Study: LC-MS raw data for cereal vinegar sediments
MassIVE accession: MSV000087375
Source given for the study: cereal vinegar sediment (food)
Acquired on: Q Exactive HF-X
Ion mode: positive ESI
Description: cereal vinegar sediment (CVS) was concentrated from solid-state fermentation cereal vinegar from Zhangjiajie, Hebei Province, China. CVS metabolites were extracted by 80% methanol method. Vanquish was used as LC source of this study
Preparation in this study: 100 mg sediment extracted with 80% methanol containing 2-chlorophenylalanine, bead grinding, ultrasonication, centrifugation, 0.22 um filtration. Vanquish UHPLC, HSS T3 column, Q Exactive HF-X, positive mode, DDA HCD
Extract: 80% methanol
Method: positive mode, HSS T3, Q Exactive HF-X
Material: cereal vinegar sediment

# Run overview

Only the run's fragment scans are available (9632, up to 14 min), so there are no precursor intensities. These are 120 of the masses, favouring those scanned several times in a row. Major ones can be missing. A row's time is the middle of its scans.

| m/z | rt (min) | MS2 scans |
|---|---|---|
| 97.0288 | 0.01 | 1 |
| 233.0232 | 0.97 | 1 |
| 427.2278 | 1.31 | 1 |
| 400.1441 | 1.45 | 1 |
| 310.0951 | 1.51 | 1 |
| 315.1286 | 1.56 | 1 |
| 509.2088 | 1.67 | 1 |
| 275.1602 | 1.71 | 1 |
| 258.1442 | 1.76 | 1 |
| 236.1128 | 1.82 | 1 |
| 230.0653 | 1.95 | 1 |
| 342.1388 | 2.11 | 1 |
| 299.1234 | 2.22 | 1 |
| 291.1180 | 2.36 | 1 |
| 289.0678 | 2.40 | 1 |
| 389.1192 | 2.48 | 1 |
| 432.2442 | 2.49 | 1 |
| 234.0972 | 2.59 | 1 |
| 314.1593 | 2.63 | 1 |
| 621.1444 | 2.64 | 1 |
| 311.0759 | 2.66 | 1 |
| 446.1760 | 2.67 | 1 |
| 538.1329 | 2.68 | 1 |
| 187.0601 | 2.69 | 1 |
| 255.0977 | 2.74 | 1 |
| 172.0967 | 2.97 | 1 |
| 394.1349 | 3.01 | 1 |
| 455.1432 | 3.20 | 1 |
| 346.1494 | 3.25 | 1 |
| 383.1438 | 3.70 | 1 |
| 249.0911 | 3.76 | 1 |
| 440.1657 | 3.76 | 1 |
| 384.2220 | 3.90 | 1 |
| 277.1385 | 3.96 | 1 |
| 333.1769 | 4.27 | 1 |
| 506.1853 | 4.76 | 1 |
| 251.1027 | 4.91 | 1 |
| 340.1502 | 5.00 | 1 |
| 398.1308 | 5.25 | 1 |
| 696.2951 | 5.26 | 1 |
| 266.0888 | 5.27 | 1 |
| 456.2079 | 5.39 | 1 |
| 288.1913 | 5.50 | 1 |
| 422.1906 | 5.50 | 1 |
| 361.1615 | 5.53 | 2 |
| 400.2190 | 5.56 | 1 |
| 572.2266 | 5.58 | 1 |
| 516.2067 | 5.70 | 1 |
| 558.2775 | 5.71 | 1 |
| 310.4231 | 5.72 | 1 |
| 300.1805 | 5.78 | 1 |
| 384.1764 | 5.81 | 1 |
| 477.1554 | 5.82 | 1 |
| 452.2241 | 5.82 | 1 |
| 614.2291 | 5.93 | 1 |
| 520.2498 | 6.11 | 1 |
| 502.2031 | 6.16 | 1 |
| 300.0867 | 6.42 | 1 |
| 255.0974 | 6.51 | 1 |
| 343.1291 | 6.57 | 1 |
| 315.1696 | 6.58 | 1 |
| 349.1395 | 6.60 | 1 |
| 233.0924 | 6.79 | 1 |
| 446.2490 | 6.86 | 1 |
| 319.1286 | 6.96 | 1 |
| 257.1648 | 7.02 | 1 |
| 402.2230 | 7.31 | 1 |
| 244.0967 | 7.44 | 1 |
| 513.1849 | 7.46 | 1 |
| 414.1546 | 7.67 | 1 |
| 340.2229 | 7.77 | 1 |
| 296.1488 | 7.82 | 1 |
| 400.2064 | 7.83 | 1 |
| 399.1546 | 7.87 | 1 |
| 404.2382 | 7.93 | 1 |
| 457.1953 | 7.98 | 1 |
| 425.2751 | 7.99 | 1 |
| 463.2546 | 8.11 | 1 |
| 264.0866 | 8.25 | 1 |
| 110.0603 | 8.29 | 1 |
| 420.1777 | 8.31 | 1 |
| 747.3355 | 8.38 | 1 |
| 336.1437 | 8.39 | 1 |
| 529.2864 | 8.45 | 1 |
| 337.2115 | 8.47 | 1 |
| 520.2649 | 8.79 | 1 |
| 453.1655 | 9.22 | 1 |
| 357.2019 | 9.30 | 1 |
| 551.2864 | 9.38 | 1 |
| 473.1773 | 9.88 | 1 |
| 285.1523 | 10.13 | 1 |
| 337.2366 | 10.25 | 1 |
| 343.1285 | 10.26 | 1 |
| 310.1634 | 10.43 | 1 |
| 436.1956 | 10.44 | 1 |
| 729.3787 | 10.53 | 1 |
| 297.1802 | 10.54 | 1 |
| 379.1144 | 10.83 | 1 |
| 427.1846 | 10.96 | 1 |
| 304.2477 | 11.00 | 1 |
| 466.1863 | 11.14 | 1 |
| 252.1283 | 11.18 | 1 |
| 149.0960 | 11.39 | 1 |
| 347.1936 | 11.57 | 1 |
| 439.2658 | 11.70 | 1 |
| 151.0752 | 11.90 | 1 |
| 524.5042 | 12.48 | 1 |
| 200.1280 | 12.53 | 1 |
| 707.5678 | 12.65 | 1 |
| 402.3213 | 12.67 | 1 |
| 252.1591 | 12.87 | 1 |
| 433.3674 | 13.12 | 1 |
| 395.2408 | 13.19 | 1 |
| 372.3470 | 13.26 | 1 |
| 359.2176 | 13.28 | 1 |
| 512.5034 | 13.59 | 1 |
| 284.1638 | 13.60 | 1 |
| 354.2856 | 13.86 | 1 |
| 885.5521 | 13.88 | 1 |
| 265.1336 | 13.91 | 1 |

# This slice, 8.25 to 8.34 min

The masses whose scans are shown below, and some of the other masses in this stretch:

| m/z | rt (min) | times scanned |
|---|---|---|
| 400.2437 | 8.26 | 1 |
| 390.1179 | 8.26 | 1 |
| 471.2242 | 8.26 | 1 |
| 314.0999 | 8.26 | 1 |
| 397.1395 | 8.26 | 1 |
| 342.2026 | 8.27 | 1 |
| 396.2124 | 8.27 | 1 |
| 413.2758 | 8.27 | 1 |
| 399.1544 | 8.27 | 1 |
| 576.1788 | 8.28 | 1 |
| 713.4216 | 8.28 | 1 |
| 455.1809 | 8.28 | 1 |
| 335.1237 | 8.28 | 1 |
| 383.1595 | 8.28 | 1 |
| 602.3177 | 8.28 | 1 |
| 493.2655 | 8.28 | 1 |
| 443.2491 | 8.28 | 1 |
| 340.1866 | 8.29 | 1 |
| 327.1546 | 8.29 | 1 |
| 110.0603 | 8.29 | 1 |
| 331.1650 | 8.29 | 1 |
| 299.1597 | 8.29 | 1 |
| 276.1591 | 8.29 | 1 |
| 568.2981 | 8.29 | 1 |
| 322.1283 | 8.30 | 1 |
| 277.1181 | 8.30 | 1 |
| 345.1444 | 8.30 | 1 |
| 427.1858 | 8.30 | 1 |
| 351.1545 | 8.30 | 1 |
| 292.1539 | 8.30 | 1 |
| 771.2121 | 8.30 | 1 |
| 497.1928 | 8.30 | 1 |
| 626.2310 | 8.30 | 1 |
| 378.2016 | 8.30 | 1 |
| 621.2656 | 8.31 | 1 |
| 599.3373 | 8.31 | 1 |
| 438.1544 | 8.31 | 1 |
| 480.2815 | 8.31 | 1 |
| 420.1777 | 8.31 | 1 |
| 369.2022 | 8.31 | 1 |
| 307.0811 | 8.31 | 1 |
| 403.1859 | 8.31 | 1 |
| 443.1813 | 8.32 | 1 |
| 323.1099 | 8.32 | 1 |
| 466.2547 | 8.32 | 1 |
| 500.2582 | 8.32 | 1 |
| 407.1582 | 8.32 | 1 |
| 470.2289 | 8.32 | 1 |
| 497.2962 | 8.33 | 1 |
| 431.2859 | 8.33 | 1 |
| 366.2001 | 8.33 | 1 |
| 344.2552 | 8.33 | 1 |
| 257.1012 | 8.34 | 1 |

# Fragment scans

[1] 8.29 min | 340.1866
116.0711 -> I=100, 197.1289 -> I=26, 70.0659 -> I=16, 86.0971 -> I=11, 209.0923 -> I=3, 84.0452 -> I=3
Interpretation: [M+H]+ of C16H25N3O5; a weak lead is CCC(C)C(NC(=O)C1CCC(=O)N1)C(=O)N1CCCC1C(=O)O or something close to it. Estimated probability 0.60.
Fragment ions:
- 70.0659: C4H8N+
- 86.0971: C5H12N+
- 116.0711: C5H10NO2+
- 197.1289: C10H17N2O2+ loss of C6H9NO3

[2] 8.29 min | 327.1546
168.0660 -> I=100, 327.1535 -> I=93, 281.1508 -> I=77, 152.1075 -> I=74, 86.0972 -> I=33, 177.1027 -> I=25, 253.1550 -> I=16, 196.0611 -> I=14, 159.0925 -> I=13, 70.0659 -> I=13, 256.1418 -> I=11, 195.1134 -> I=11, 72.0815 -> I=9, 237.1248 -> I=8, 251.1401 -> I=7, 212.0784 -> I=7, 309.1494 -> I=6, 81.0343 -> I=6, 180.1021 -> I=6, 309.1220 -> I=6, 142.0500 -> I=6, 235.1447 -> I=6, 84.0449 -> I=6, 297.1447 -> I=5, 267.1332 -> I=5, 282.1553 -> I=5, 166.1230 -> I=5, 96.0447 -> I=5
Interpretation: C15H23N2O6+; most likely C15H22N2O6 as [M+H]+. No structure assigned. Estimated probability 0.86.
Fragment ions:
- 70.0659: C4H8N+
- 72.0815: C4H10N+
- 81.0343: C5H5O+
- 84.0449: C4H6NO+
- 86.0972: C5H12N+
- 96.0447: C5H6NO+
- 142.0500: C6H8NO3+ loss of C9H15NO3
- 152.1075: C9H14NO+ loss of C6H9NO5
- 159.0925: C10H11N2+ loss of C5H12O6
- 166.1230: C10H16NO+ loss of C5H7NO5
- 168.0660: C8H10NO3+ loss of C7H13NO3
- 177.1027: C10H13N2O+ loss of C5H10O5
- 180.1021: C10H14NO2+ loss of C5H9NO4
- 195.1134: C10H15N2O2+ loss of C5H8O4
- 196.0611: C9H10NO4+ loss of C6H13NO2
- 235.1447: C13H19N2O2+ loss of C2H4O4
- 237.1248: C12H17N2O3+ loss of C3H6O3
- 251.1401: C13H19N2O3+ loss of C2H4O3
- 253.1550: C13H21N2O3+ loss of C2H2O3
- 281.1508: C14H21N2O4+ loss of CH2O2
- 327.1535: C15H23N2O6+ precursor

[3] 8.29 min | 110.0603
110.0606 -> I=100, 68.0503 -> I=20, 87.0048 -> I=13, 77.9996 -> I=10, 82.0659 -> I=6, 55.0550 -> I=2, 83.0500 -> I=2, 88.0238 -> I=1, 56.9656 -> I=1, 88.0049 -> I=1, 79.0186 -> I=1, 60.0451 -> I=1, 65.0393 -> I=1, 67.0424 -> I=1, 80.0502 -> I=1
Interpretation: Best ion formula, uncertain: C6H8NO+. Estimated probability 0.55.
Fragment ions:
- 55.0550: C4H7+ loss of C2HNO
- 60.0451: C2H6NO+ loss of C4H2
- 65.0393: C5H5+ loss of CH3NO
- 68.0503: C4H6N+ loss of C2H2O
- 79.0186: C5H3O+ loss of CH5N
- 82.0659: C5H8N+ loss of CO
- 83.0500: C5H7O+ loss of HCN
- 110.0606: C6H8NO+ precursor

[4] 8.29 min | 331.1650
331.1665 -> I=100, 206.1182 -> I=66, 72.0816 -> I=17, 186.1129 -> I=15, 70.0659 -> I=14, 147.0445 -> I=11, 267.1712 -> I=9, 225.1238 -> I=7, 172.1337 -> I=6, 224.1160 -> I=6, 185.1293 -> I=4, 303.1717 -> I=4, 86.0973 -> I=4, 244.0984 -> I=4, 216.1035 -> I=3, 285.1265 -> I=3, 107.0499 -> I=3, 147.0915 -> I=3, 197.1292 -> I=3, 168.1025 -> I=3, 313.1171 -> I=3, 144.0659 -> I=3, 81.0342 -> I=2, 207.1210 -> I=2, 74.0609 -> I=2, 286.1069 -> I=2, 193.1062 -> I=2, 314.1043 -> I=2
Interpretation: C18H23N2O4+; most likely C18H22N2O4 as [M+H]+. No structure assigned. Estimated probability 0.85.
Fragment ions:
- 70.0659: C4H8N+
- 72.0816: C4H10N+
- 86.0973: C5H12N+
- 107.0499: C7H7O+
- 144.0659: C6H10NO3+ loss of C12H13NO
- 147.0445: C9H7O2+ loss of C9H16N2O2
- 147.0915: C9H11N2+ loss of C9H12O4
- 168.1025: C9H14NO2+ loss of C9H9NO2
- 172.1337: C9H18NO2+ loss of C9H5NO2
- 185.1293: C9H17N2O2+ loss of C9H6O2
- 186.1129: C9H16NO3+ loss of C9H7NO
- 197.1292: C10H17N2O2+ loss of C8H6O2
- 206.1182: C12H16NO2+ loss of C6H7NO2
- 216.1035: C13H14NO2+ loss of C5H9NO2
- 225.1238: C11H17N2O3+ loss of C7H6O
- 244.0984: C14H14NO3+ loss of C4H9NO
- 303.1717: C17H23N2O3+ loss of CO
- 331.1665: C18H23N2O4+ precursor

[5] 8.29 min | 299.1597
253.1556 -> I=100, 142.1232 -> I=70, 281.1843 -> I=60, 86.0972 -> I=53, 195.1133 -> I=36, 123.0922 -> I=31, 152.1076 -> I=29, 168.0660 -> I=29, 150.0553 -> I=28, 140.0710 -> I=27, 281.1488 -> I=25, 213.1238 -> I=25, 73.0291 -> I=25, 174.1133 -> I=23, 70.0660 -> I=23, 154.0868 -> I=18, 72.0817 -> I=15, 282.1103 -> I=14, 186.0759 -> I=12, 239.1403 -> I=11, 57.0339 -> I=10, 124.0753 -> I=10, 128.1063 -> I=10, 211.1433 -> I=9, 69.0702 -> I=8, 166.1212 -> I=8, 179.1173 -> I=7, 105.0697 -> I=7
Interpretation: C14H23N2O5+; most likely C14H22N2O5 as [M+H]+. No structure assigned. Estimated probability 0.88.
Fragment ions:
- 57.0339: C3H5O+
- 69.0702: C5H9+
- 70.0660: C4H8N+
- 72.0817: C4H10N+
- 73.0291: C3H5O2+
- 86.0972: C5H12N+
- 105.0697: C8H9+ loss of C6H14N2O5
- 123.0922: C7H11N2+ loss of C7H12O5
- 124.0753: C7H10NO+ loss of C7H13NO4
- 140.0710: C7H10NO2+ loss of C7H13NO3
- 142.1232: C8H16NO+ loss of C6H7NO4
- 150.0553: C8H8NO2+ loss of C6H15NO3
- 152.1076: C9H14NO+ loss of C5H9NO4
- 154.0868: C8H12NO2+ loss of C6H11NO3
- 168.0660: C8H10NO3+ loss of C6H13NO2
- 174.1133: C8H16NO3+ loss of C6H7NO2
- 195.1133: C10H15N2O2+ loss of C4H8O3
- 213.1238: C10H17N2O3+ loss of C4H6O2
- 239.1403: C12H19N2O3+ loss of C2H4O2
- 253.1556: C13H21N2O3+ loss of CH2O2

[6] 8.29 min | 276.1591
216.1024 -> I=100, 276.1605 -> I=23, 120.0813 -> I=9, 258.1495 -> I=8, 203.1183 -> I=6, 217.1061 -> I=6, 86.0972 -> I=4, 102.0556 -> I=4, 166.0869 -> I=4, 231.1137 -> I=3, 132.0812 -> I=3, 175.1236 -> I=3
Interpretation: C16H22NO3+; most likely C16H21NO3 as [M+H]+. No structure assigned. Estimated probability 0.74.
Fragment ions:
- 86.0972: C5H12N+ loss of C11H10O3
- 120.0813: C8H10N+ loss of C8H12O3
- 216.1024: C13H14NO2+ loss of C3H8O
- 258.1495: C16H20NO2+ loss of H2O
- 276.1605: C16H22NO3+ precursor

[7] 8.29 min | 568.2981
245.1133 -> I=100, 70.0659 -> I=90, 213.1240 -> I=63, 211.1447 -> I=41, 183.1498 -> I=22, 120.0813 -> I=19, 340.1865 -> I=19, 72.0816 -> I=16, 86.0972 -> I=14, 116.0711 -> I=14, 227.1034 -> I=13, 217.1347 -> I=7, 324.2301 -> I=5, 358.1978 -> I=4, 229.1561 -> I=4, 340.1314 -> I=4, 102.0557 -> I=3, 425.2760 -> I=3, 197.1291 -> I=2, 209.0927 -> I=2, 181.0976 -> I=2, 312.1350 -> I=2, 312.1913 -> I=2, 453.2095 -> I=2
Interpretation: Low-mass fragments fit 120.0813 C8H10N+, 116.0711 C5H10NO2+, 86.0972 C5H12N+, 72.0816 C4H10N+, 70.0659 C4H8N+. Commonly read as 120.0813 (phenylalanine immonium), 70.0659 (proline immonium), though other structures fit. No formula scored well. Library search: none.

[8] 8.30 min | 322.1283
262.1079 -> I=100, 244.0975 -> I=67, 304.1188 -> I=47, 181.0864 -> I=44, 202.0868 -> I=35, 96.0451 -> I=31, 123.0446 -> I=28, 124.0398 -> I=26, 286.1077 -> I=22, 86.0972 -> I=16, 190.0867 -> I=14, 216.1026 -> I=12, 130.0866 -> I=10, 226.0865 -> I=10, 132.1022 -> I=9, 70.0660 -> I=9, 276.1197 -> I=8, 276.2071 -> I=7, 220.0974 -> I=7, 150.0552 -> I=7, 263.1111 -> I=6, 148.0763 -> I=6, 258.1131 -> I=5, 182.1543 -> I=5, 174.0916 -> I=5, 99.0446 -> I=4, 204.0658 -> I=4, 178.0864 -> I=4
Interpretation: C16H20NO6+; most likely C16H19NO6 as [M+H]+. No structure assigned. Estimated probability 0.86.
Fragment ions:
- 70.0660: C4H8N+
- 86.0972: C5H12N+
- 96.0451: C5H6NO+
- 99.0446: C5H7O2+
- 123.0446: C7H7O2+ loss of C9H13NO4
- 124.0398: C6H6NO2+ loss of C10H14O4
- 130.0866: C6H12NO2+ loss of C10H8O4
- 132.1022: C6H14NO2+ loss of C10H6O4
- 148.0763: C9H10NO+ loss of C7H10O5
- 150.0552: C8H8NO2+ loss of C8H12O4
- 174.0916: C11H12NO+ loss of C5H8O5
- 178.0864: C10H12NO2+ loss of C6H8O4
- 181.0864: C10H13O3+ loss of C6H7NO3
- 190.0867: C11H12NO2+ loss of C5H8O4
- 202.0868: C12H12NO2+ loss of C4H8O4
- 204.0658: C11H10NO3+ loss of C5H10O3
- 216.1026: C13H14NO2+ loss of C3H6O4
- 220.0974: C12H14NO3+ loss of C4H6O3
- 226.0865: C14H12NO2+
- 244.0975: C14H14NO3+ loss of C2H6O3
- 258.1131: C15H16NO3+ loss of CH2O2 + H2O
- 262.1079: C14H16NO4+ loss of C2H4O2
- 286.1077: C16H16NO4+ loss of 2 H2O
- 304.1188: C16H18NO5+ loss of H2O

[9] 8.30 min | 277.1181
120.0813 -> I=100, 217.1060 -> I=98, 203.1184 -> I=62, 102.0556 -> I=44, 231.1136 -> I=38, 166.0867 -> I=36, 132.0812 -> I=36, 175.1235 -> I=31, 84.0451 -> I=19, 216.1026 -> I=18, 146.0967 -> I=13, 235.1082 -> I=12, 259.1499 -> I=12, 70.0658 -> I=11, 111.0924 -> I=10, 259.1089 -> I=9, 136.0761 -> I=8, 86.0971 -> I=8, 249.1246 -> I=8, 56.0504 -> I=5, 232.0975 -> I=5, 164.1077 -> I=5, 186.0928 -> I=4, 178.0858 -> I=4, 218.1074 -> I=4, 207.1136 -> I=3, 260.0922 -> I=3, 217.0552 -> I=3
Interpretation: C14H17N2O4+; most likely C14H16N2O4 as [M+H]+. No structure assigned. Estimated probability 0.96. Class: Carboxylic acids and derivatives.
Fragment ions:
- 56.0504: C3H6N+
- 70.0658: C4H8N+
- 84.0451: C4H6NO+ loss of C10H11NO3
- 86.0971: C5H12N+ loss of C9H5NO4
- 102.0556: C4H8NO2+ loss of C10H9NO2
- 111.0924: C6H11N2+ loss of C8H6O4
- 120.0813: C8H10N+ loss of C6H7NO4
- 132.0812: C9H10N+ loss of C5H7NO4
- 136.0761: C8H10NO+ loss of C6H7NO3
- 146.0967: C10H12N+ loss of C4H5NO4
- 164.1077: C10H14NO+ loss of C4H3NO3
- 166.0867: C9H12NO2+ loss of C5H5NO2
- 175.1235: C11H15N2+ loss of C3H2O4
- 186.0928: C12H12NO+ loss of C2H5NO3
- 203.1184: C12H15N2O+ loss of C2H2O3
- 216.1026: C13H14NO2+ loss of CH3NO2
- 231.1136: C13H15N2O2+ loss of CH2O2
- 232.0975: C13H14NO3+ loss of CH3NO
- 235.1082: C12H15N2O3+ loss of C2H2O
- 249.1246: C13H17N2O3+ loss of CO
- 259.1089: C14H15N2O3+ loss of H2O

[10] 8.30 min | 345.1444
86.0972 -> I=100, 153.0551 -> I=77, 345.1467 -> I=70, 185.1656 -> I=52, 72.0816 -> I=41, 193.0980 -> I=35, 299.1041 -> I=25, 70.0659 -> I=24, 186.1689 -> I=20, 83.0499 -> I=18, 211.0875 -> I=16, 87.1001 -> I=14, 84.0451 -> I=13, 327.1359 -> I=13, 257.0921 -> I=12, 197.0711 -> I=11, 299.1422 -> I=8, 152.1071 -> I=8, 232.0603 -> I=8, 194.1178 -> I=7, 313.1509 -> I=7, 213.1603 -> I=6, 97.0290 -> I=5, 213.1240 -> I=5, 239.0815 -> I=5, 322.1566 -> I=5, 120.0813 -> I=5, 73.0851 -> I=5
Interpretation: Ion formula C18H21N2O5+; adduct and structure open. Estimated probability 0.91.
Fragment ions:
- 70.0659: C4H8N+
- 72.0816: C4H10N+
- 83.0499: C5H7O+
- 84.0451: C4H6NO+
- 86.0972: C5H12N+
- 97.0290: C5H5O2+
- 120.0813: C8H10N+
- 152.1071: C9H14NO+ loss of C9H7NO4
- 153.0551: C8H9O3+ loss of C10H12N2O2
- 193.0980: C10H13N2O2+ loss of C8H8O3
- 194.1178: C11H16NO2+ loss of C7H5NO3
- 197.0711: C12H9N2O+ loss of C6H12O4
- 211.0875: C13H11N2O+ loss of C5H10O4
- 213.1240: C10H17N2O3+ loss of C8H4O2
- 299.1041: C16H15N2O4+ loss of C2H6O
- 327.1359: C18H19N2O4+ loss of H2O
- 345.1467: C18H21N2O5+ precursor

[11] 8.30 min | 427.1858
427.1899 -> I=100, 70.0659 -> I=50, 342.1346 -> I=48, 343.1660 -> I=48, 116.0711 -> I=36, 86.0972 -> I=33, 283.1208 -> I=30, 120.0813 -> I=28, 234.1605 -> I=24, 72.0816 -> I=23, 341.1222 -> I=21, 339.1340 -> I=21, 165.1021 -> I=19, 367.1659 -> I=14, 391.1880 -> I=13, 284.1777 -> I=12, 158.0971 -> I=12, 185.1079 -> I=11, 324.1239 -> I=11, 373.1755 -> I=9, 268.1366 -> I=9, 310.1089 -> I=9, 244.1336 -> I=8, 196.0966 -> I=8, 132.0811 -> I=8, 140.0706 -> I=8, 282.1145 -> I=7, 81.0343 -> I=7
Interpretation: Best ion formula, uncertain: C23H27N2O6+. This ion alone may not settle the call. Estimated probability 0.58.
Fragment ions:
- 70.0659: C4H8N+
- 72.0816: C4H10N+
- 81.0343: C5H5O+
- 86.0972: C5H12N+
- 116.0711: C5H10NO2+
- 120.0813: C8H10N+
- 132.0811: C9H10N+
- 140.0706: C7H10NO2+
- 158.0971: C11H12N+
- 165.1021: C9H13N2O+
- 185.1079: C12H13N2+
- 244.1336: C15H18NO2+ loss of C8H9NO4
- 282.1145: C17H16NO3+ loss of C6H11NO3
- 283.1208: C17H17NO3+•
- 284.1777: C19H24O2+•
- 310.1089: C18H16NO4+ loss of C5H11NO2
- 324.1239: C19H18NO4+ loss of C4H9NO2
- 342.1346: C19H20NO5+ loss of C4H7NO
- 343.1660: C19H23N2O4+ loss of C4H4O2
- 367.1659: C21H23N2O4+ loss of C2H4O2
- 427.1899: C23H27N2O6+ precursor

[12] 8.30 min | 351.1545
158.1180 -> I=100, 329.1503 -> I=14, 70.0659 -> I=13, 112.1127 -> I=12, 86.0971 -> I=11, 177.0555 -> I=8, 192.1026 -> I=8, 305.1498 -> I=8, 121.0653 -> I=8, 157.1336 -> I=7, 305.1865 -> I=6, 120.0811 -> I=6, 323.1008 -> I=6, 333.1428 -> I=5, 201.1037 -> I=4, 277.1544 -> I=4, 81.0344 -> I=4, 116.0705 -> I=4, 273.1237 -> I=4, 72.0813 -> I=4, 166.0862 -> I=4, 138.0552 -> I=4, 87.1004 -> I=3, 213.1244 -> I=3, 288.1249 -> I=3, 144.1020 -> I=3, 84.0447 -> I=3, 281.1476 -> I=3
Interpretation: Best ion formula, uncertain: C17H23N2O6+. Estimated probability 0.72.
Fragment ions:
- 70.0659: C4H8N+
- 86.0971: C5H12N+
- 112.1127: C7H14N+
- 120.0811: C8H10N+
- 121.0653: C8H9O+
- 157.1336: C8H17N2O+ loss of C9H6O5
- 158.1180: C8H16NO2+ loss of C9H7NO4
- 177.0555: C10H9O3+ loss of C7H14N2O3
- 192.1026: C11H14NO2+ loss of C6H9NO4
- 201.1037: C12H13N2O+ loss of C5H10O5

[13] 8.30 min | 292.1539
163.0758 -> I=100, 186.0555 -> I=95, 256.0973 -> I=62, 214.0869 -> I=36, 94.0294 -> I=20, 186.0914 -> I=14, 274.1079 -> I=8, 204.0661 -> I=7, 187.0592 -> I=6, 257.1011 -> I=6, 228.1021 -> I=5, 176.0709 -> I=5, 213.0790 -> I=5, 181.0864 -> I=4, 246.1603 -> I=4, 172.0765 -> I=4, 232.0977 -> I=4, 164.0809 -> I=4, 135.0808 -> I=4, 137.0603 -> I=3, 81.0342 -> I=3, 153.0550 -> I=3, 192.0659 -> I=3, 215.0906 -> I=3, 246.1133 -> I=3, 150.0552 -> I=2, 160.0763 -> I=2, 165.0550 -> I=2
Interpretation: Best ion formula, uncertain: C16H22NO4+. Estimated probability 0.84.
Fragment ions:
- 94.0294: C5H4NO+ loss of C11H18O3
- 163.0758: C10H11O2+ loss of C6H11NO2
- 172.0765: C11H10NO+ loss of C5H12O3
- 176.0709: C10H10NO2+ loss of C6H12O2
- 181.0864: C10H13O3+ loss of C6H9NO
- 186.0914: C12H12NO+ loss of C4H10O3
- 204.0661: C11H10NO3+ loss of C5H12O
- 214.0869: C13H12NO2+
- 228.1021: C14H14NO2+

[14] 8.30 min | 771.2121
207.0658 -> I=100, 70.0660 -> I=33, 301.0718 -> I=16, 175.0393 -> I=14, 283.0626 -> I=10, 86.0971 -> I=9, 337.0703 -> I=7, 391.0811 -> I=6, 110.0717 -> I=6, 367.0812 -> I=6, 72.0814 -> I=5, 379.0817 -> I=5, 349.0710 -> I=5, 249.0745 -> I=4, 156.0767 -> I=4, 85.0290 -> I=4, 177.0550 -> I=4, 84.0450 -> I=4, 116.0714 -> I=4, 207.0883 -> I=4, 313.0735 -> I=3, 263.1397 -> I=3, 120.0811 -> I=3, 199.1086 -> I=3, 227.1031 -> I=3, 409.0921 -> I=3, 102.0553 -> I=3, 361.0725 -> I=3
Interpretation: Low-mass fragments fit 110.0717 C5H8N3+, 86.0971 C5H12N+, 72.0814 C4H10N+, 70.0660 C4H8N+. Commonly read as 70.0660 (proline immonium), though other structures fit. No formula scored well. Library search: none.

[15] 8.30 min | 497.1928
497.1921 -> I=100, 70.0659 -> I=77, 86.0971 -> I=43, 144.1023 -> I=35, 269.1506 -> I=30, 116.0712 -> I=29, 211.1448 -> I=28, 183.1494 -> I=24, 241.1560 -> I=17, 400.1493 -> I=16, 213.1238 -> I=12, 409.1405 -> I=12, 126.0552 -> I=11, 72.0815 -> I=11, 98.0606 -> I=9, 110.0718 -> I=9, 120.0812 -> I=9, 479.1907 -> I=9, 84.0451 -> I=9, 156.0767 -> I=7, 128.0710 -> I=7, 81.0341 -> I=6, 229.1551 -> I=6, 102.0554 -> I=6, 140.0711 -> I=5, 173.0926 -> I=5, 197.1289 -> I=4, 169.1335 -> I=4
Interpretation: Low-mass fragments fit 173.0926 C7H13N2O3+, 144.1023 C7H14NO2+, 140.0711 C7H10NO2+, 128.0710 C6H10NO2+, 126.0552 C6H8NO2+, 120.0812 C8H10N+, 116.0712 C5H10NO2+, 110.0718 C5H8N3+, 102.0554 C4H8NO2+, 98.0606 C5H8NO+, 86.0971 C5H12N+, 84.0451 C4H6NO+, 81.0341 C5H5O+, 72.0815 C4H10N+, 70.0659 C4H8N+. Commonly read as 86.0971 (leucine or isoleucine immonium), 70.0659 (proline immonium), though other structures fit. No formula scored well. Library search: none.

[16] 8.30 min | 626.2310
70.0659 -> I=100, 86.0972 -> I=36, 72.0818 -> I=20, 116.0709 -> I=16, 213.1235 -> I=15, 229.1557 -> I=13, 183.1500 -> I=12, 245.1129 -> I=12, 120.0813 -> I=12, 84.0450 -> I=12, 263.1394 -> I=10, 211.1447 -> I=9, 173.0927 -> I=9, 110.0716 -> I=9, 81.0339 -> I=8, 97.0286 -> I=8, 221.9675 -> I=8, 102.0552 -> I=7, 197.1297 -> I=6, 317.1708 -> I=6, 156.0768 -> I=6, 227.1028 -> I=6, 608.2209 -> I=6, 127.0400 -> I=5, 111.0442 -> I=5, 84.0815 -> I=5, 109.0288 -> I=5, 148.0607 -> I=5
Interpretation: Low-mass fragments fit 173.0927 C7H13N2O3+, 120.0813 C8H10N+, 116.0709 C5H10NO2+, 110.0716 C5H8N3+, 102.0552 C4H8NO2+, 97.0286 C5H5O2+, 86.0972 C5H12N+, 84.0450 C4H6NO+, 81.0339 C5H5O+, 70.0659 C4H8N+. Commonly read as 86.0972 (leucine or isoleucine immonium), 70.0659 (proline immonium), though other structures fit. Candidate ion formulas, none certain: C26H36N5O13+ 0.10. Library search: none.

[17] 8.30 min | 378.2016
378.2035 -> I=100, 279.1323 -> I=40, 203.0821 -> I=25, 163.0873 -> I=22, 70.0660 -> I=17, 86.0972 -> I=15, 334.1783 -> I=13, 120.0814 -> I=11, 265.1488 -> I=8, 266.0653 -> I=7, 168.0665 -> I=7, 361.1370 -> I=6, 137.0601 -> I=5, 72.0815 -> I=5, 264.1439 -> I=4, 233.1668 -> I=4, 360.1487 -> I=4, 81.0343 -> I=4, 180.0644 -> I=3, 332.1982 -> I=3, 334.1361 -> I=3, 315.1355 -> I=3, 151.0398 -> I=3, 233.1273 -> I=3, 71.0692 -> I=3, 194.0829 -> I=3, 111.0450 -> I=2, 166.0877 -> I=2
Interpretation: Best ion formula, uncertain: C19H28N3O5+. This ion alone may not settle the call. Estimated probability 0.51.
Fragment ions:
- 70.0660: C4H8N+
- 72.0815: C4H10N+
- 81.0343: C5H5O+
- 86.0972: C5H12N+
- 111.0450: C6H7O2+
- 120.0814: C8H10N+
- 137.0601: C8H9O2+
- 151.0398: C8H7O3+
- 163.0873: C9H11N2O+
- 166.0877: C9H12NO2+
- 168.0665: C8H10NO3+
- 194.0829: C10H12NO3+ loss of C9H16N2O2
- 203.0821: C11H11N2O2+ loss of C8H17NO3
- 233.1668: C14H21N2O+ loss of C5H7NO4
- 315.1355: C17H19N2O4+
- 332.1982: C18H26N3O3+ loss of CH2O2
- 334.1783: C17H24N3O4+ loss of C2H4O
- 378.2035: C19H28N3O5+ precursor

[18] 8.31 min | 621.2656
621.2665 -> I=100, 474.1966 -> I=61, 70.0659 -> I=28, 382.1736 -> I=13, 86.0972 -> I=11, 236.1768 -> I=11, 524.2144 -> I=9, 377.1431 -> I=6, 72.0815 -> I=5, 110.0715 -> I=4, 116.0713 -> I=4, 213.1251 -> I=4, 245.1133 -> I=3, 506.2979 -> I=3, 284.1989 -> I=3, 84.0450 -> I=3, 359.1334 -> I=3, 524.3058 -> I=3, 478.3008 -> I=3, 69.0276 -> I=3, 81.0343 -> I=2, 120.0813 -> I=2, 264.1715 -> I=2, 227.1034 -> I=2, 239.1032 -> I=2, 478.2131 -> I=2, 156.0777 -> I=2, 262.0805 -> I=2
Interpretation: Low-mass fragments fit 116.0713 C5H10NO2+, 110.0715 C5H8N3+, 86.0972 C5H12N+, 84.0450 C4H6NO+, 72.0815 C4H10N+, 70.0659 C4H8N+. Commonly read as 86.0972 (leucine or isoleucine immonium), 70.0659 (proline immonium), though other structures fit. No formula scored well. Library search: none.

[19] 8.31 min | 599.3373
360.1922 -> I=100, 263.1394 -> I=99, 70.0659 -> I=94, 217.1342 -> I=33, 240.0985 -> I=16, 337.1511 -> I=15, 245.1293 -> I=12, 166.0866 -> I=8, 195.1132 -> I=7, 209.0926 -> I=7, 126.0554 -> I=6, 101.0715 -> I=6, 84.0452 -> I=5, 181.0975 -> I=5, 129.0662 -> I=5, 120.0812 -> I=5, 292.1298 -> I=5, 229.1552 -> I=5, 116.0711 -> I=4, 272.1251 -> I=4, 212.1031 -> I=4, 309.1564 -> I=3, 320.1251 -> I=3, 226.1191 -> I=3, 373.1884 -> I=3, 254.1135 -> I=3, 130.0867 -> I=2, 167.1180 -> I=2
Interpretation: Low-mass fragments fit 126.0554 C6H8NO2+, 101.0715 C4H9N2O+, 84.0452 C4H6NO+, 70.0659 C4H8N+. Commonly read as 70.0659 (proline immonium), though other structures fit. No formula scored well. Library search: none.

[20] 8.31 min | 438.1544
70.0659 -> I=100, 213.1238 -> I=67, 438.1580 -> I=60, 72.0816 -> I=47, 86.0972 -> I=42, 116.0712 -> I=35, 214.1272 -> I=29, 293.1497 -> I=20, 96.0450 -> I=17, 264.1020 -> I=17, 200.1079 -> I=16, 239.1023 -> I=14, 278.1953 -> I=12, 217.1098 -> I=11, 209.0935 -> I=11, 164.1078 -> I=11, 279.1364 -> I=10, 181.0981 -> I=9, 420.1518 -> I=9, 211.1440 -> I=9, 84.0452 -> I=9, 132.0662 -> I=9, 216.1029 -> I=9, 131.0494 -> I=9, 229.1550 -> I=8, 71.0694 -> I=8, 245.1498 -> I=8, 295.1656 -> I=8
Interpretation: Low-mass fragments fit 164.1078 C10H14NO+, 132.0662 C5H10NO3+, 116.0712 C5H10NO2+, 96.0450 C5H6NO+, 86.0972 C5H12N+, 84.0452 C4H6NO+, 72.0816 C4H10N+, 70.0659 C4H8N+. Commonly read as 86.0972 (leucine or isoleucine immonium), 70.0659 (proline immonium), though other structures fit. No formula scored well. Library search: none.

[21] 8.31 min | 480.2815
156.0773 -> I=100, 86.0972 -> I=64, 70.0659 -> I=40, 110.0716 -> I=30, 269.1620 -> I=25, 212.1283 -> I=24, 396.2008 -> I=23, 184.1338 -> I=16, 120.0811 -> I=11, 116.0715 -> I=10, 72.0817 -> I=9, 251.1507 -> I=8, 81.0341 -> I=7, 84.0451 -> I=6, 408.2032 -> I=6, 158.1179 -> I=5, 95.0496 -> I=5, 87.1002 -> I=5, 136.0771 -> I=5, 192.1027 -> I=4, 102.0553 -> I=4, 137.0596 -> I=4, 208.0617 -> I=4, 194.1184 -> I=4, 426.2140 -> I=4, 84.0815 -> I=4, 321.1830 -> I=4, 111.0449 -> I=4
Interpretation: Best ion formula, uncertain: C23H38N5O6+. Estimated probability 0.56.
Fragment ions:
- 70.0659: C4H8N+
- 72.0817: C4H10N+
- 81.0341: C5H5O+
- 84.0451: C4H6NO+
- 86.0972: C5H12N+
- 95.0496: C6H7O+
- 102.0553: C4H8NO2+
- 110.0716: C5H8N3+
- 116.0715: C5H10NO2+
- 120.0811: C8H10N+
- 136.0771: C8H10NO+
- 137.0596: C8H9O2+
- 156.0773: C6H10N3O2+
- 158.1179: C8H16NO2+
- 184.1338: C10H18NO2+
- 192.1027: C11H14NO2+
- 212.1283: C11H18NO3+
- 269.1620: C12H21N4O3+
- 396.2008: C18H28N4O6+•

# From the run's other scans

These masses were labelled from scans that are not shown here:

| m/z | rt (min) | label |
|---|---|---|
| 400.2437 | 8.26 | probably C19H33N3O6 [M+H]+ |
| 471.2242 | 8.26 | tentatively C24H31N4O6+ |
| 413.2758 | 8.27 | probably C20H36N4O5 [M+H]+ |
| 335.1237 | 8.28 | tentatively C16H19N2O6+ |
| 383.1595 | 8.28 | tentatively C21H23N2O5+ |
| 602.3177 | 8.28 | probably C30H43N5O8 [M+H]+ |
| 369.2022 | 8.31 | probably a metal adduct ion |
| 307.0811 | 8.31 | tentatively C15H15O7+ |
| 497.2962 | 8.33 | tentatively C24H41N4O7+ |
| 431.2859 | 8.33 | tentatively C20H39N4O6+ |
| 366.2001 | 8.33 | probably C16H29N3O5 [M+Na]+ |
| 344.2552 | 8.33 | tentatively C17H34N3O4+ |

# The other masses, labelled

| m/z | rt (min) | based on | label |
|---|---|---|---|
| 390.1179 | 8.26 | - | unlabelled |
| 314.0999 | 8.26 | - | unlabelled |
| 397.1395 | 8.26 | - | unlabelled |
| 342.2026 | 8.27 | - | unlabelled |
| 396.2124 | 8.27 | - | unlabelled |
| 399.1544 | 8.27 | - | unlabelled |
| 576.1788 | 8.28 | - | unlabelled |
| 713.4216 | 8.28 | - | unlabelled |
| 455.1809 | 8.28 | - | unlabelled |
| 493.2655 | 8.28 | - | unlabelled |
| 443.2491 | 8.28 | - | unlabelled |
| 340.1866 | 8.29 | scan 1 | tentatively CCC(C)C(NC(=O)C1CCC(=O)N1)C(=O)N1CCCC1C(=O)O or an isomer, C16H25N3O5 [M+H]+ |
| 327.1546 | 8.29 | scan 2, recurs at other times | probably C15H22N2O6 [M+H]+ (perhaps background, or a peak's tail) |
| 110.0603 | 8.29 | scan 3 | tentatively C6H8NO+ |
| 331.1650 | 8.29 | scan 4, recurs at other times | probably C18H22N2O4 [M+H]+ (perhaps background, or a peak's tail) |
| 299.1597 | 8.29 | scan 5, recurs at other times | probably C14H22N2O5 [M+H]+ (perhaps background, or a peak's tail) |
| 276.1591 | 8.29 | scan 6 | probably C16H21NO3 [M+H]+ |
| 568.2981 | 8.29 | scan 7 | unlabelled |
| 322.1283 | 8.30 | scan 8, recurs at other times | probably C16H19NO6 [M+H]+ (perhaps background, or a peak's tail) |
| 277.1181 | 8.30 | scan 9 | probably C14H16N2O4 [M+H]+ |
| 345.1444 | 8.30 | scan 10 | C18H21N2O5+ |
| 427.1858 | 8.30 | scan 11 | tentatively C23H27N2O6+ |
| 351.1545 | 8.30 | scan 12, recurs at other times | tentatively C17H23N2O6+ (perhaps background, or a peak's tail) |
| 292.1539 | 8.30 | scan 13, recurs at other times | tentatively C16H22NO4+ (perhaps background, or a peak's tail) |
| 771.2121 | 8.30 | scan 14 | unlabelled |
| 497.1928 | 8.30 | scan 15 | unlabelled |
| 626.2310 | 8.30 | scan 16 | unlabelled |
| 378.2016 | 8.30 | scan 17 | tentatively C19H28N3O5+ |
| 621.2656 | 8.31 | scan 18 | unlabelled |
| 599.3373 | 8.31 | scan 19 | unlabelled |
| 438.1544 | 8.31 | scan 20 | unlabelled |
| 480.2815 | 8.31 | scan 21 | tentatively C23H38N5O6+ |
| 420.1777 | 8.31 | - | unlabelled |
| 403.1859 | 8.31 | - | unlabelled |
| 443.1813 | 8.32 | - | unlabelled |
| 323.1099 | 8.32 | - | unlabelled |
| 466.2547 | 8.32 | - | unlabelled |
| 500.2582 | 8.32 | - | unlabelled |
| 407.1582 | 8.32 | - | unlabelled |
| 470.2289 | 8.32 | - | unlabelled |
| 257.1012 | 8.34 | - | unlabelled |